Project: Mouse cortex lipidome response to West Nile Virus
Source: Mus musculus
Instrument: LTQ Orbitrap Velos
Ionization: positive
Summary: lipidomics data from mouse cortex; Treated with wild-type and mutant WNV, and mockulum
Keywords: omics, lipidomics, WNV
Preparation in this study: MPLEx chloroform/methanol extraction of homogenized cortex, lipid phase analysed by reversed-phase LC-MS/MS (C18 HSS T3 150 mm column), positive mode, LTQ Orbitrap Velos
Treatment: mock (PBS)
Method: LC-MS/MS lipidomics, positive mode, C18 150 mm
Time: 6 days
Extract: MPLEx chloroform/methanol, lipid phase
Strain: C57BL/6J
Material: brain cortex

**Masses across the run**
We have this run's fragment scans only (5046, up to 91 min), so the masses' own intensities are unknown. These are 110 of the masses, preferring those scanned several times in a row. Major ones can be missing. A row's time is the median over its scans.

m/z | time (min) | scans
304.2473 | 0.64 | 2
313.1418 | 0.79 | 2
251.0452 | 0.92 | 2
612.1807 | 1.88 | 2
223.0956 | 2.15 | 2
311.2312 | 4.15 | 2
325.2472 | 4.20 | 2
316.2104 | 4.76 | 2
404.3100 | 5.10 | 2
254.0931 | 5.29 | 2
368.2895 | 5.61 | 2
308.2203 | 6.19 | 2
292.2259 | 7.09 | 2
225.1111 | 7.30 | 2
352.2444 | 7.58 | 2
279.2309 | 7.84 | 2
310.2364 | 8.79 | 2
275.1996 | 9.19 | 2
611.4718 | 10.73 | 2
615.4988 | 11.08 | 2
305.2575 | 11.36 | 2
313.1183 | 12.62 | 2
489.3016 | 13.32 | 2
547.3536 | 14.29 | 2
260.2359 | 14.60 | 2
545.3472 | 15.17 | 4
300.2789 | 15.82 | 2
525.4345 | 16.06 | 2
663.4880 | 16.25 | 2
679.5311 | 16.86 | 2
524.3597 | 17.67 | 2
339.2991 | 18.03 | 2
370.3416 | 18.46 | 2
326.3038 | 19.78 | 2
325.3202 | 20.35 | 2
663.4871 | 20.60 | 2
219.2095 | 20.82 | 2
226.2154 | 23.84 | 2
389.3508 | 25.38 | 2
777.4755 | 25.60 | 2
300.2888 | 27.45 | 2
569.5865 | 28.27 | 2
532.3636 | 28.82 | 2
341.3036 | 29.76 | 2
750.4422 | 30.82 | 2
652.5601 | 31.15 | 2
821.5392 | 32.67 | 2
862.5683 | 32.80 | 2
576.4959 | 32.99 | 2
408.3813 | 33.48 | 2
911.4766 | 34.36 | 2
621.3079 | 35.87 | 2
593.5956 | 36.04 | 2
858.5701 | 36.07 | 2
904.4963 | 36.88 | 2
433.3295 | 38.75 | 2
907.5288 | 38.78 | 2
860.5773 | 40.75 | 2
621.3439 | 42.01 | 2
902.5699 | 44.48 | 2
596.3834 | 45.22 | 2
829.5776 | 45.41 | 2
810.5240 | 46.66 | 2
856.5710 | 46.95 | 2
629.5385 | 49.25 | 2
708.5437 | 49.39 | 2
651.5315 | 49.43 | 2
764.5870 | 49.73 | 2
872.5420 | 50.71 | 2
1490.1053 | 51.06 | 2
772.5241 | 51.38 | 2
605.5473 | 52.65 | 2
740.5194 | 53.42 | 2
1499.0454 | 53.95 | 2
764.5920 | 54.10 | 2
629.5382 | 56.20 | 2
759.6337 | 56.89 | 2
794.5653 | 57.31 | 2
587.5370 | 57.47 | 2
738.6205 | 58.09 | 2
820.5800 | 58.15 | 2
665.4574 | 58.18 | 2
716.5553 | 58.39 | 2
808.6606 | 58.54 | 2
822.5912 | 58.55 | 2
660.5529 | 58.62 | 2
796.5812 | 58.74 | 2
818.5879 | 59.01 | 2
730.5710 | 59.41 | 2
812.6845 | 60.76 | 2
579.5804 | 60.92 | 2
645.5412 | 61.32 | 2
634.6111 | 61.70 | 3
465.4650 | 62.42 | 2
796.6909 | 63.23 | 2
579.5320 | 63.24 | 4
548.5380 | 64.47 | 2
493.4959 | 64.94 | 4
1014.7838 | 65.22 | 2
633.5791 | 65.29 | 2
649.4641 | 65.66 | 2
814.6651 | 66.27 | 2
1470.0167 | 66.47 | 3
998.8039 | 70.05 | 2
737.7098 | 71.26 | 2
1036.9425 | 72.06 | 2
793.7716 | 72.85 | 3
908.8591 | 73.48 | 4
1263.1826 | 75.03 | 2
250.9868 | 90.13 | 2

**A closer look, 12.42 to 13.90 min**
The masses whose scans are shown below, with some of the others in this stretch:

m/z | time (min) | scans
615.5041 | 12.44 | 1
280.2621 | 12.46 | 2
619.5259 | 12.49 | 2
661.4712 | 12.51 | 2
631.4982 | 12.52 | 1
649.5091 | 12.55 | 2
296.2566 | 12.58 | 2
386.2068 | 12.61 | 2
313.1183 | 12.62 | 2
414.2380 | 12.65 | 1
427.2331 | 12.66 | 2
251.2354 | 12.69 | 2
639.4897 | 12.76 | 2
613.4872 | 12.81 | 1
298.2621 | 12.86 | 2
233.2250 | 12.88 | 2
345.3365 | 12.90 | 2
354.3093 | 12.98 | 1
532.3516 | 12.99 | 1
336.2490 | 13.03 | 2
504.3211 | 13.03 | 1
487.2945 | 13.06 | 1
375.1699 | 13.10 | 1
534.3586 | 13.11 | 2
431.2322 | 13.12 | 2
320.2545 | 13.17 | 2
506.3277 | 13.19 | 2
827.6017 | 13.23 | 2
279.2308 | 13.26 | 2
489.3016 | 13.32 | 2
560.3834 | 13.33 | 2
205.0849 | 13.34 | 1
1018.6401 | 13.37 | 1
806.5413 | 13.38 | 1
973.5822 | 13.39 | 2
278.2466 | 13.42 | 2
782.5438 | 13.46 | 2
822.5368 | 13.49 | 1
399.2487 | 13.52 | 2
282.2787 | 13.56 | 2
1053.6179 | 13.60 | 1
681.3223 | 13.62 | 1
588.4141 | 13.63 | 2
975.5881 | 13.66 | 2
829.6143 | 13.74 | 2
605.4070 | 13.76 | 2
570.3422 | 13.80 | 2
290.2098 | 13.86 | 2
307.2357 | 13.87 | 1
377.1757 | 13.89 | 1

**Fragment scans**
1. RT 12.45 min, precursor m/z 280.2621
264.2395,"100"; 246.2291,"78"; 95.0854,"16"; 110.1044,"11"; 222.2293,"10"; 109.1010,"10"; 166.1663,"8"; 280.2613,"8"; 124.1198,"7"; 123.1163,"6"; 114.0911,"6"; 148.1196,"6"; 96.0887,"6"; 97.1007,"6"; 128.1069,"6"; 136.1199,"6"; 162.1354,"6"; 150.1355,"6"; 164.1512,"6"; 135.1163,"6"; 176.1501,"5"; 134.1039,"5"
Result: The ion is C18H34NO+. This scan alone may not settle the call. Much of the strong signal is not assigned to this ion.

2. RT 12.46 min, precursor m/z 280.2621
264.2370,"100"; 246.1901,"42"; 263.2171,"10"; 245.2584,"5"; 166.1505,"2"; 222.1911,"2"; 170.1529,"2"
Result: The ion is C18H34NO+. This scan alone may not settle the call. Much of the strong signal is not assigned to this ion.

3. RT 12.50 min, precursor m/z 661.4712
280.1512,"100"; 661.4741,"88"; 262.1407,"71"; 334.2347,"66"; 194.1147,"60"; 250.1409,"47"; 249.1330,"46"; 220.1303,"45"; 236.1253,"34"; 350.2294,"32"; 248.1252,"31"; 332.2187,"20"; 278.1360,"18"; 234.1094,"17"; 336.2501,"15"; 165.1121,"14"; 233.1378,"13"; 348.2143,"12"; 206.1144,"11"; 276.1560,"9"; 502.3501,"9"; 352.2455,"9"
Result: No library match. Formula: undetermined. Fragments with one fitting formula: 165.1121 C7H17O4+.

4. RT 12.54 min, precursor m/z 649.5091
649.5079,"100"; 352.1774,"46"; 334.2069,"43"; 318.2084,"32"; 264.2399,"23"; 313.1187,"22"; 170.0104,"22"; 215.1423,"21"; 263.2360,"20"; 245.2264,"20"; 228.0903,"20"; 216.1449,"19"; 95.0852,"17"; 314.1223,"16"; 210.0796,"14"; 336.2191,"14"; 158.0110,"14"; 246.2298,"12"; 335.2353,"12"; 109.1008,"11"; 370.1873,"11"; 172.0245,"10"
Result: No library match. Formula: undetermined. Fragments with one fitting formula: 172.0245 C6H6NO5+, 109.1008 C8H13+, 95.0852 C7H11+.

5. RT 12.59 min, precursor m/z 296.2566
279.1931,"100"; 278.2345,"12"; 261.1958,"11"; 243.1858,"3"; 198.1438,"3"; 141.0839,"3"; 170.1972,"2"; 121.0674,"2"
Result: Ion formula probably C18H34NO2+. Another ion of the same compound would help confirm this. Much of the strong signal is not assigned to this ion.

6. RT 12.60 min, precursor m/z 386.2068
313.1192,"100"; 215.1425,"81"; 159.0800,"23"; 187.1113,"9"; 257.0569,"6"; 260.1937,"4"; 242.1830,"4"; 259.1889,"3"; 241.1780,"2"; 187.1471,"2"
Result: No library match. Tentative formulas, best first: C19H33NO5P+ 0.61. If C19H33NO5P+: assigned ions: 313.1192 C15H22O5P+, 257.0569 C11H14O5P+, 215.1425 C15H19O+, 187.1113 C13H15O+, 159.0800 C11H11O+.

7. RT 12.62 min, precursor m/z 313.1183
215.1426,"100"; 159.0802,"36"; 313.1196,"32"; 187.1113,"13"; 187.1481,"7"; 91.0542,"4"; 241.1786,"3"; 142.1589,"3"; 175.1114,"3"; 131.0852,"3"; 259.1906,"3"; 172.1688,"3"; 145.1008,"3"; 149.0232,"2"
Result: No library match. Tentative formulas, best first: C15H22O5P+ 0.58. If right, neutral C15H21O5P, [M+H]+. If C15H22O5P+: assigned ions: 215.1426 C15H19O+, 187.1481 C14H19+, 187.1113 C13H15O+, 159.0802 C11H11O+. Neutral losses: H3PO4 to 215.1426.

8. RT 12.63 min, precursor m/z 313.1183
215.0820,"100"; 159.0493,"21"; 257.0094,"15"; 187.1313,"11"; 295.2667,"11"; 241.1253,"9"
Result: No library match. Tentative formulas, best first: C15H22O5P+ 0.16.

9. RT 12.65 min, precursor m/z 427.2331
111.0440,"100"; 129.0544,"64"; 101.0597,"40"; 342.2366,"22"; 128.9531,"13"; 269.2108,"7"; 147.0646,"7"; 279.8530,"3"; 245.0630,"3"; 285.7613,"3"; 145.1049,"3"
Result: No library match. Formula: undetermined. Fragments with one fitting formula: 129.0544 C6H9O3+, 111.0440 C6H7O2+, 101.0597 C5H9O2+.

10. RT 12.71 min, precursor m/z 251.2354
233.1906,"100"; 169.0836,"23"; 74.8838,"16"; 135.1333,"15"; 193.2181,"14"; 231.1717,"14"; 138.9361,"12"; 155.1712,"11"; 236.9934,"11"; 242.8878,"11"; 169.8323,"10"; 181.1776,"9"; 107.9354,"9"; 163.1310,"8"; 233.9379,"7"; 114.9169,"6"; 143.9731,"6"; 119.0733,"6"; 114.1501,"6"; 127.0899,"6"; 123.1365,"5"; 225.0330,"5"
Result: The ion is C17H31O+. This scan alone may not settle the call. Much of the strong signal is not assigned to this ion.

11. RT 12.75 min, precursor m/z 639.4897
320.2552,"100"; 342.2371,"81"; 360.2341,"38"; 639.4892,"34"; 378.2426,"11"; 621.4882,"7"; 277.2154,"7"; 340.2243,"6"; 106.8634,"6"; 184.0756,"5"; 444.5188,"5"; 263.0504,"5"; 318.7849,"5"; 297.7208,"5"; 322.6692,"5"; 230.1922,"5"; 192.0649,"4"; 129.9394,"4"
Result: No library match. Tentative formulas, best first: C34H68N2NaO7+ 0.12.

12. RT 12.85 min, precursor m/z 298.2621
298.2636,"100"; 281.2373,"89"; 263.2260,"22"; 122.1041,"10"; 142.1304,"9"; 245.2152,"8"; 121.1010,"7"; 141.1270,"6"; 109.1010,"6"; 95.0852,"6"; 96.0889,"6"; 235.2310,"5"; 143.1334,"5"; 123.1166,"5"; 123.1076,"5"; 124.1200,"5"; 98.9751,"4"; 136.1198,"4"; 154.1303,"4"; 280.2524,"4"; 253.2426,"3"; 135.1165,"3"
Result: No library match. Formula: undetermined. Neutral losses: NH3 to 281.2373, H2O + NH3 to 263.2260. Fragments with one fitting formula: 95.0852 C7H11+.

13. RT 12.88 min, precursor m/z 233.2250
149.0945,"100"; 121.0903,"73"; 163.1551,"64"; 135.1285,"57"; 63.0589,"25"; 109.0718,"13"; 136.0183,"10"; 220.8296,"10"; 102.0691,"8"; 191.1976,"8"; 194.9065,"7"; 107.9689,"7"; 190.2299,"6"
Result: The ion is C17H29+. This scan alone may not settle the call. Much of the strong signal is not assigned to this ion.

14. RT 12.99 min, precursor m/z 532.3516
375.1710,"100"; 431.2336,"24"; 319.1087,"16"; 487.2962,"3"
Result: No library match. Tentative formulas, best first: C31H51NO4P+ 0.17.

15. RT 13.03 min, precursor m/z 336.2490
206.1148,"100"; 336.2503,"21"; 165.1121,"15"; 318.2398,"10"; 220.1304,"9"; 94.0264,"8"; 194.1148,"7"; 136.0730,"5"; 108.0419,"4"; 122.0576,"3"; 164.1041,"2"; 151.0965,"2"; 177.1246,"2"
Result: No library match. Tentative formulas, best first: C18H35NNaO3+ 0.16. Neutral losses: H2O to 318.2398. Fragments with one fitting formula: 165.1121 C7H17O4+.

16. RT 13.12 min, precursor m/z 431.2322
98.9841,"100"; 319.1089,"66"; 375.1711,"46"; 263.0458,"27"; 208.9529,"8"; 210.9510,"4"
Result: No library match. Tentative formulas, best first: C22H36N2NaO3S+ 0.15. Neutral losses: C4H8 to 375.1711.

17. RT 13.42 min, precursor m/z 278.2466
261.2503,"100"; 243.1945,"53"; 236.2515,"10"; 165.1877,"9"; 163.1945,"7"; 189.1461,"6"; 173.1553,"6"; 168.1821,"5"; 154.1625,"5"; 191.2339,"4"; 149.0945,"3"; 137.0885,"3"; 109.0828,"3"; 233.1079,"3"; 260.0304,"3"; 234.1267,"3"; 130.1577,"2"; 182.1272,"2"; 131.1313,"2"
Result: The ion is C18H32NO+. This scan alone may not settle the call. Much of the strong signal is not assigned to this ion.

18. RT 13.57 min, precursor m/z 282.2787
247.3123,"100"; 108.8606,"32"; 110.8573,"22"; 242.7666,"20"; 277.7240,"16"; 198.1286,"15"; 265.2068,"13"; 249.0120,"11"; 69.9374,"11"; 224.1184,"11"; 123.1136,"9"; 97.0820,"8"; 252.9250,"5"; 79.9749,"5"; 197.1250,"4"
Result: The ion is C18H36NO+. This scan alone may not settle the call. Much of the strong signal is not assigned to this ion.

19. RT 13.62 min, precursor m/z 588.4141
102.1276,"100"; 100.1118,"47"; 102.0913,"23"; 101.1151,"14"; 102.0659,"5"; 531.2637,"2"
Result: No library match. Tentative formulas, best first: C37H54N3O3+ 0.10. Fragments with one fitting formula: 102.1276 C6H16N+, 102.0913 C5H12NO+, 100.1118 C6H14N+.

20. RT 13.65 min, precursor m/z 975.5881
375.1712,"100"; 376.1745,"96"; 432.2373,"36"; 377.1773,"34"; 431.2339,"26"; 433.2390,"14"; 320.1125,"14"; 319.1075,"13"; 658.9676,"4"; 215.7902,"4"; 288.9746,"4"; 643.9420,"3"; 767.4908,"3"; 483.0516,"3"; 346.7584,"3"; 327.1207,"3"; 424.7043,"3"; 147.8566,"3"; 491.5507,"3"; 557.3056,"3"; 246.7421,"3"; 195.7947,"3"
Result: Ion formula probably C58H87O8P2+. What was isolated is the M+2 isotope of that ion.

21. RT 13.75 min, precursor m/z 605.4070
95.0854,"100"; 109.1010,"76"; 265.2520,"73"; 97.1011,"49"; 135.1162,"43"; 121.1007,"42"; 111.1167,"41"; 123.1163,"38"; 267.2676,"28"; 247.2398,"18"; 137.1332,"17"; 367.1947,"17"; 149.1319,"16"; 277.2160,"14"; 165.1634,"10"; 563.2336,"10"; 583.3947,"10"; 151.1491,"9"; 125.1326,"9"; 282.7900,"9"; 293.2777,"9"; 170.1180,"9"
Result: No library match. Tentative formulas, best first: C41H53N2O2+ 0.10. Fragments with one fitting formula: 170.1180 C9H16NO2+, 165.1634 C12H21+, 149.1319 C11H17+, 135.1162 C10H15+, 125.1326 C9H17+, 123.1163 C9H15+, 121.1007 C9H13+, 111.1167 C8H15+, 109.1010 C8H13+, 97.1011 C7H13+, 95.0854 C7H11+.

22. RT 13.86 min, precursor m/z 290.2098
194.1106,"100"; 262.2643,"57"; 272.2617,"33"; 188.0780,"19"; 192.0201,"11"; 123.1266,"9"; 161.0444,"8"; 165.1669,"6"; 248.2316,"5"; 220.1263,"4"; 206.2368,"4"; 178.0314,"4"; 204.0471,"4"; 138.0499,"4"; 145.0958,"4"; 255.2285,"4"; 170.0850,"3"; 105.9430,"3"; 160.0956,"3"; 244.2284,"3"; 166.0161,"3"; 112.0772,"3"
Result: Ion formula probably C18H28NO2+. Much of the strong signal is not assigned to this ion.

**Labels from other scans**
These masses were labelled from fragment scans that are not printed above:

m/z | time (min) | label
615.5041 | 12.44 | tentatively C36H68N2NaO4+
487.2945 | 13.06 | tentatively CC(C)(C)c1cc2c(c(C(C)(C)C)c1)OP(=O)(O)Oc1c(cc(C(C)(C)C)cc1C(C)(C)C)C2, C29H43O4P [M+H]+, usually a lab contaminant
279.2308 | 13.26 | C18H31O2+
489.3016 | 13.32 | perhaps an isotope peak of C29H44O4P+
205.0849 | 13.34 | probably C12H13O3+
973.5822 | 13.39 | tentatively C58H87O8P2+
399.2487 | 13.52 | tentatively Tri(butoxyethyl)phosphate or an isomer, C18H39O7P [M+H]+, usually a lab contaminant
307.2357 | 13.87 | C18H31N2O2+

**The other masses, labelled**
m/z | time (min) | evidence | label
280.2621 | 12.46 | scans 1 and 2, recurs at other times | probably C18H34NO+ (the spectrum may be mixed) (perhaps background, or a peak's tail)
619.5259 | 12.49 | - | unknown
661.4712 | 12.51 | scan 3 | unknown
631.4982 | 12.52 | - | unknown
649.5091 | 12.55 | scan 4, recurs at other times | unknown (perhaps background, or a peak's tail)
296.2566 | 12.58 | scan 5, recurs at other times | tentatively C18H34NO2+ (the spectrum may be mixed) (perhaps background, or a peak's tail)
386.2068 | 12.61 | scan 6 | unknown
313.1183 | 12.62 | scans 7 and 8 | unknown
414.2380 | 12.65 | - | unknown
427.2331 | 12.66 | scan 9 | unknown
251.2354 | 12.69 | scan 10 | probably C17H31O+ (the spectrum may be mixed)
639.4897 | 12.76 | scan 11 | unknown
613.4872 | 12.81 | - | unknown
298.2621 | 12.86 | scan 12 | unknown
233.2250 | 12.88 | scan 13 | probably C17H29+ (the spectrum may be mixed)
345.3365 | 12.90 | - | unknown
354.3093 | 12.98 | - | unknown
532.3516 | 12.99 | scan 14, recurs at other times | unknown (perhaps background, or a peak's tail)
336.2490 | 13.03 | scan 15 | unknown
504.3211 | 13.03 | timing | probably [M+NH4]+ of the molecule that gives 487.2945 (C29H43O4P), usually a lab contaminant
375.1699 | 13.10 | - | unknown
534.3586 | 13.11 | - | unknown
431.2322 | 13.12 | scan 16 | unknown
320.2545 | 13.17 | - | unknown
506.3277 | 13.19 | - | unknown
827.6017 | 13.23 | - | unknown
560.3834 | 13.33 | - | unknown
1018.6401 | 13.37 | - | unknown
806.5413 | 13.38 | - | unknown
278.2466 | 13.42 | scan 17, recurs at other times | probably C18H32NO+ (the spectrum may be mixed) (perhaps background, or a peak's tail)
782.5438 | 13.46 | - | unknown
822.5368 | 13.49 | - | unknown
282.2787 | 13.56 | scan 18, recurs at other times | probably C18H36NO+ (the spectrum may be mixed) (perhaps background, or a peak's tail)
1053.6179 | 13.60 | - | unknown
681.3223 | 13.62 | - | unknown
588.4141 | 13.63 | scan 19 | unknown
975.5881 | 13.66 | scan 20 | perhaps an isotope peak of C58H87O8P2+
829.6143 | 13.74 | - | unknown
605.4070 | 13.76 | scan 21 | unknown
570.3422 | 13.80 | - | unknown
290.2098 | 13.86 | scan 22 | tentatively C18H28NO2+ (the spectrum may be mixed)
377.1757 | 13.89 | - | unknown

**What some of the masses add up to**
- At 13.06 min, 2 masses probably come from one molecule, tentatively CC(C)(C)c1cc2c(c(C(C)(C)C)c1)OP(=O)(O)Oc1c(cc(C(C)(C)C)cc1C(C)(C)C)C2 (C29H43O4P), usually a lab contaminant: 487.2945 [M+H]+ and 504.3211 [M+NH4]+.